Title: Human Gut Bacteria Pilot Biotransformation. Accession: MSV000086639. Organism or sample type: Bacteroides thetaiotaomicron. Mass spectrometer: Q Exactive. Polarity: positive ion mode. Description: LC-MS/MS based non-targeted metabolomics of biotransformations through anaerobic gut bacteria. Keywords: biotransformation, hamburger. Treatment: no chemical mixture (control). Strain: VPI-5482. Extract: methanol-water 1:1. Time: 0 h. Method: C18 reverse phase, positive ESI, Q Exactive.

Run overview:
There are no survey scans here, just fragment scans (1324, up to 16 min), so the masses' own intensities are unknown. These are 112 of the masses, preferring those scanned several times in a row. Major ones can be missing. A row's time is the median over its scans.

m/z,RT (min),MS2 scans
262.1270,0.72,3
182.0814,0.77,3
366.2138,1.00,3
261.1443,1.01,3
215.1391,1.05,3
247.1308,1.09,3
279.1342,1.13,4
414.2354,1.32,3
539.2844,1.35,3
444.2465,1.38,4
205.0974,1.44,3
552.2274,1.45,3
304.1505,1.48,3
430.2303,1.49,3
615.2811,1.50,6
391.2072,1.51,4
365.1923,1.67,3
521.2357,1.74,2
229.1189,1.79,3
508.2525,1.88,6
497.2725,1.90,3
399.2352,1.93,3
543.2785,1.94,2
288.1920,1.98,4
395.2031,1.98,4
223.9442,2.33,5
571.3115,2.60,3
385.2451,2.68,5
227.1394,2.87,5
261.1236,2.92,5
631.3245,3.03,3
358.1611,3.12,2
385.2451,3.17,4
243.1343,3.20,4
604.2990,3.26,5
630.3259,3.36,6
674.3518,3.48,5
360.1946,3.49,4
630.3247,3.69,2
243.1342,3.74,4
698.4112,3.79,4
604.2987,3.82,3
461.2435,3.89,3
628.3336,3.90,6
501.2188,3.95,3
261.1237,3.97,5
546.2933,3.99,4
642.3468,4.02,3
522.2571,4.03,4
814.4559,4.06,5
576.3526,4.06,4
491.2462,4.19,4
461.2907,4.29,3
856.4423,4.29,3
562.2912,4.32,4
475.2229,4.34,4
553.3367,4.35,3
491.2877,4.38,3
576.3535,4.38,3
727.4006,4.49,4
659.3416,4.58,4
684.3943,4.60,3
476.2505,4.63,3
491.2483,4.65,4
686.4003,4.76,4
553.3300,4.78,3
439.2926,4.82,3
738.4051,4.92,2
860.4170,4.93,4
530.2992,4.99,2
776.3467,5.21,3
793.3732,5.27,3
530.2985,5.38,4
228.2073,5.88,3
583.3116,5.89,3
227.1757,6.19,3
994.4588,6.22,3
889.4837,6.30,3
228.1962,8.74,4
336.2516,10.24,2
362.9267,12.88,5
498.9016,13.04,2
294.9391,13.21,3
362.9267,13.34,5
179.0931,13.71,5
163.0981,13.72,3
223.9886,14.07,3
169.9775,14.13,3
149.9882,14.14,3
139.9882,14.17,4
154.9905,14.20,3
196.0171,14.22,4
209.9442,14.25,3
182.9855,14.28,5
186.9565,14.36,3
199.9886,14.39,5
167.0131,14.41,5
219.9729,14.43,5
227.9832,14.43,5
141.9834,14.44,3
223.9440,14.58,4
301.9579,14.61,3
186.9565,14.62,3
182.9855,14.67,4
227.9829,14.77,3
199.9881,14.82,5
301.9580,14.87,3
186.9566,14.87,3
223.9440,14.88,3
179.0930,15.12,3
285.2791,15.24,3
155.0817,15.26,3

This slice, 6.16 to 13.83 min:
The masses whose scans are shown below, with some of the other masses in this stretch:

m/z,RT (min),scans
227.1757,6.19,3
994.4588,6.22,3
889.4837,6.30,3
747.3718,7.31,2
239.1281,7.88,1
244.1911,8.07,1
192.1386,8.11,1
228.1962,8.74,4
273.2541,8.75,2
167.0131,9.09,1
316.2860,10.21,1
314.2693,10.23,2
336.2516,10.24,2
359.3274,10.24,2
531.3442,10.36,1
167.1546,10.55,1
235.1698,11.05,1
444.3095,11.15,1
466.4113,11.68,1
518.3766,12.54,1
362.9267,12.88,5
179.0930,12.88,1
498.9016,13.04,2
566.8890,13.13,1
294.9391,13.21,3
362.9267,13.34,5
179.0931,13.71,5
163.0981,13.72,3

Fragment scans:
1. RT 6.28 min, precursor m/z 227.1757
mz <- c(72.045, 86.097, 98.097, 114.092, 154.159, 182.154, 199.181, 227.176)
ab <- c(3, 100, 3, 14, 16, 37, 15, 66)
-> Ion formula C12H23N2O2+; adduct and structure open. Confidence 1.00. Class: Carboxylic acids and derivatives.
Fragment ions: 86.097 C5H12N+; 114.092 C6H12NO+; 154.159 C10H20N+ (C2H3NO2 lost); 182.154 C11H20NO+ (CH3NO lost); 199.181 C11H23N2O+ (CO lost); 227.176 C12H23N2O2+ precursor

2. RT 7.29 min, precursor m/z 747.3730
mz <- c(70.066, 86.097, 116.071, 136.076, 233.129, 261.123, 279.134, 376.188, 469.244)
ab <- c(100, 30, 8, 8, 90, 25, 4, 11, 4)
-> Ion C39H51N6O9+, likely [M+H]+ of C39H50N6O9; structure open. Confidence 0.98. Class: Polypeptides.
Chance of each structure for C39H50N6O9 [M+H]+: 0.10 CC(C)CC(NC(=O)C(Cc1ccccc1)NC(=O)C1CCC(=O)N1)C(=O)N1CCCC1C(=O)NC(Cc1ccc(O)cc1)C(=O)N1CCCC1C(=O)O (in silico); 0.90 something else
Fragment ions: 70.066 C4H8N+; 86.097 C5H12N+; 116.071 C5H10NO2+; 136.076 C8H10NO+; 233.129 C13H17N2O2+; 261.123 C12H15N5O2+•; 376.188 C19H26N3O5+

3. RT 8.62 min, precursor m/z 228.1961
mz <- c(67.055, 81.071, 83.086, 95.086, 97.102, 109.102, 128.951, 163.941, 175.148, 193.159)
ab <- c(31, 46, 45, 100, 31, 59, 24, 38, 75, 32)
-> Ion formula C13H26NO2+; adduct and structure open. Confidence 1.00.
Fragment ions: 67.055 C5H7+; 81.071 C6H9+; 83.086 C6H11+; 95.086 C7H11+; 97.102 C7H13+; 109.102 C8H13+; 175.148 C13H19+ (2 H2O + NH3 lost); 193.159 C13H21O+ (H2O + NH3 lost)

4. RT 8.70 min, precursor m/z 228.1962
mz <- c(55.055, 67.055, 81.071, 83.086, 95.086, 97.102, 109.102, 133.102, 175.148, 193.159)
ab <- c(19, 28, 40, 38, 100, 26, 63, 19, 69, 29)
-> Ion formula C13H26NO2+; adduct and structure open. Confidence 1.00.
Fragment ions: 55.055 C4H7+; 67.055 C5H7+; 81.071 C6H9+; 83.086 C6H11+; 95.086 C7H11+; 97.102 C7H13+; 109.102 C8H13+; 133.102 C10H13+; 175.148 C13H19+ (2 H2O + NH3 lost); 193.159 C13H21O+ (H2O + NH3 lost)

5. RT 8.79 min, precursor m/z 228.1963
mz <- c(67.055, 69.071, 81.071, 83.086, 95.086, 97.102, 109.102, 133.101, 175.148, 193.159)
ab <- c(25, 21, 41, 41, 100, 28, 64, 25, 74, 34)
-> Ion formula C13H26NO2+; adduct and structure open. Confidence 1.00.
Fragment ions: 67.055 C5H7+; 69.071 C5H9+; 81.071 C6H9+; 83.086 C6H11+; 95.086 C7H11+; 97.102 C7H13+; 109.102 C8H13+; 133.101 C10H13+; 175.148 C13H19+ (2 H2O + NH3 lost); 193.159 C13H21O+ (H2O + NH3 lost)

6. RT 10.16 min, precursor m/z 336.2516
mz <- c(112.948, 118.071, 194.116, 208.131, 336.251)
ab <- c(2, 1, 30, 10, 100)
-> Ion formula C18H35NNaO3+; adduct and structure open. Confidence 0.91. Class: Carboxylic acids and derivatives.
Chance of each structure for C18H35NO3 [M+Na]+: 0.07 9-(nonanoylamino)nonanoic Acid, CCCCCCCCC(=O)NCCCCCCCCC(=O)O; 0.04 N-palmitoylglycine, CCCCCCCCCCCCCCCC(=O)NCC(=O)O; 0.03 GABA-C14:0, CCCCCCCCCCCCCC(=O)NCCCC(=O)O; 0.86 something else
Fragment ions: 194.116 C9H17NNaO2+; 208.131 C10H19NNaO2+; 336.251 C18H35NNaO3+ precursor

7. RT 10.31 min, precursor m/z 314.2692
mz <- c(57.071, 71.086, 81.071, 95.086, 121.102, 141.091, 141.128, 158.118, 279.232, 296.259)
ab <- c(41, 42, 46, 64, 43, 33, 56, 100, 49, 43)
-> Ion formula C18H36NO3+; adduct and structure open. Confidence 1.00.
Fragment ions: 57.071 C4H9+; 71.086 C5H11+; 81.071 C6H9+; 95.086 C7H11+; 121.102 C9H13+; 141.091 C8H13O2+; 141.128 C9H17O+; 158.118 C8H16NO2+; 279.232 C18H31O2+ (H2O + NH3 lost); 296.259 C18H34NO2+ (H2O lost)

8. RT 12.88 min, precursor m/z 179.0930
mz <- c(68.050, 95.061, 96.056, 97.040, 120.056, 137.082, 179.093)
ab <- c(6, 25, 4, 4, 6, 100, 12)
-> Ion C8H11N4O+, likely [M+H]+ of C8H10N4O; structure open. Confidence 0.91.
Fragment ions: 68.050 C4H6N+; 95.061 C5H7N2+ (C3H4N2O lost); 120.056 C6H6N3+ (C2H5NO lost); 137.082 C6H9N4+ (C2H2O lost); 179.093 C8H11N4O+ precursor

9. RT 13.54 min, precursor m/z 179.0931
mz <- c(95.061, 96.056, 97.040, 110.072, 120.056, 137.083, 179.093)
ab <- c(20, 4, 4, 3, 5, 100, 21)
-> Ion C8H11N4O+, likely [M+H]+ of C8H10N4O; structure open. Confidence 0.91.
Fragment ions: 95.061 C5H7N2+ (C3H4N2O lost); 120.056 C6H6N3+ (C2H5NO lost); 137.083 C6H9N4+ (C2H2O lost); 179.093 C8H11N4O+ precursor

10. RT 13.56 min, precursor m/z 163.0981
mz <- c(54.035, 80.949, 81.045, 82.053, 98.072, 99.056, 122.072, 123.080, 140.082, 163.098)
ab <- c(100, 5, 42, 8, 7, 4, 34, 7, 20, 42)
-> Ion formula C8H11N4+; adduct and structure open. Confidence 1.00.
Fragment ions: 54.035 C3H4N+; 81.045 C4H5N2+ (C4H6N2 lost); 98.072 C4H8N3+ (C4H3N lost); 122.072 C6H8N3+ (C2H3N lost); 163.098 C8H11N4+ precursor

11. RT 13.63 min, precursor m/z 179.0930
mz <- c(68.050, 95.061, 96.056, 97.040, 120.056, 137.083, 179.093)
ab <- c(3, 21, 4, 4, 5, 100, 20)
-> Ion formula C8H11N4O+; adduct and structure open. Confidence 1.00.
Fragment ions: 95.061 C5H7N2+ (C3H4N2O lost); 97.040 C4H5N2O+ (C4H6N2 lost); 120.056 C6H6N3+ (C2H5NO lost); 137.083 C6H9N4+ (C2H2O lost); 179.093 C8H11N4O+ precursor

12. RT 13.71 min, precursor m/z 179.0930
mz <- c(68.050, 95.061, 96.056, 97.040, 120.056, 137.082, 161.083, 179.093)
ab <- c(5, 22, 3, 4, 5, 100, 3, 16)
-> Ion formula C8H11N4O+; adduct and structure open. Confidence 1.00.
Fragment ions: 68.050 C4H6N+; 95.061 C5H7N2+ (C3H4N2O lost); 97.040 C4H5N2O+ (C4H6N2 lost); 120.056 C6H6N3+ (C2H5NO lost); 137.082 C6H9N4+ (C2H2O lost); 179.093 C8H11N4O+ precursor

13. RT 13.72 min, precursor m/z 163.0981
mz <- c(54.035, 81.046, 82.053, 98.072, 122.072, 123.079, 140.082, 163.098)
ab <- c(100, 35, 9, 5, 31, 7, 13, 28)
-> Ion formula C8H11N4+; adduct and structure open. Confidence 1.00.
Fragment ions: 54.035 C3H4N+; 81.046 C4H5N2+ (C4H6N2 lost); 98.072 C4H8N3+ (C4H3N lost); 122.072 C6H8N3+ (C2H3N lost); 163.098 C8H11N4+ precursor

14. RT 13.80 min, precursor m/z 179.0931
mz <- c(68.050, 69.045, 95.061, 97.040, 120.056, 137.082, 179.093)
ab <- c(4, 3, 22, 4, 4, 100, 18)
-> Ion formula C8H11N4O+; adduct and structure open. Confidence 1.00.
Fragment ions: 68.050 C4H6N+; 95.061 C5H7N2+ (C3H4N2O lost); 120.056 C6H6N3+ (C2H5NO lost); 137.082 C6H9N4+ (C2H2O lost); 179.093 C8H11N4O+ precursor

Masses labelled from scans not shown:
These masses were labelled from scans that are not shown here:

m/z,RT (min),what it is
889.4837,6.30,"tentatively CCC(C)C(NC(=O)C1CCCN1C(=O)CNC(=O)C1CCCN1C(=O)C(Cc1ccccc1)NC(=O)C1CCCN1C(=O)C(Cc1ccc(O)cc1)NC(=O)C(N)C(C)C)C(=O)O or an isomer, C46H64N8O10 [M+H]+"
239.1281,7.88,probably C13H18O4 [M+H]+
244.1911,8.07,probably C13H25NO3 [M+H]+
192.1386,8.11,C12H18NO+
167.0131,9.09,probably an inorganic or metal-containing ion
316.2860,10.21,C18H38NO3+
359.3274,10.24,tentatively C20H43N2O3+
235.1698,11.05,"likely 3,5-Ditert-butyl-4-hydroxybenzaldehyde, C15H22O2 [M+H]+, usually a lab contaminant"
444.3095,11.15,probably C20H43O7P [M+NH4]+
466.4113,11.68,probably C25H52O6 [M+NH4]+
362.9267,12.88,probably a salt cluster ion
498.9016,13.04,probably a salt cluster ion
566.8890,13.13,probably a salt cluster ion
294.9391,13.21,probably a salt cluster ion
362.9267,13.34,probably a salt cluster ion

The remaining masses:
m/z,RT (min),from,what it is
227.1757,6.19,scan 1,C12H23N2O2+
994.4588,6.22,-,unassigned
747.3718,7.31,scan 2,probably C39H50N6O9 [M+H]+
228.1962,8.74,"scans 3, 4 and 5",C13H26NO2+
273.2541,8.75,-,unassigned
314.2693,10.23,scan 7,C18H36NO3+
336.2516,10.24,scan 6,C18H35NNaO3+
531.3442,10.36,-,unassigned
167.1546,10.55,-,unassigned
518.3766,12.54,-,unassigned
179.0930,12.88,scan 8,probably C8H10N4O [M+H]+
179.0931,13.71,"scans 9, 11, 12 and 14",probably C8H10N4O [M+H]+
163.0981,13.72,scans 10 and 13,C8H11N4+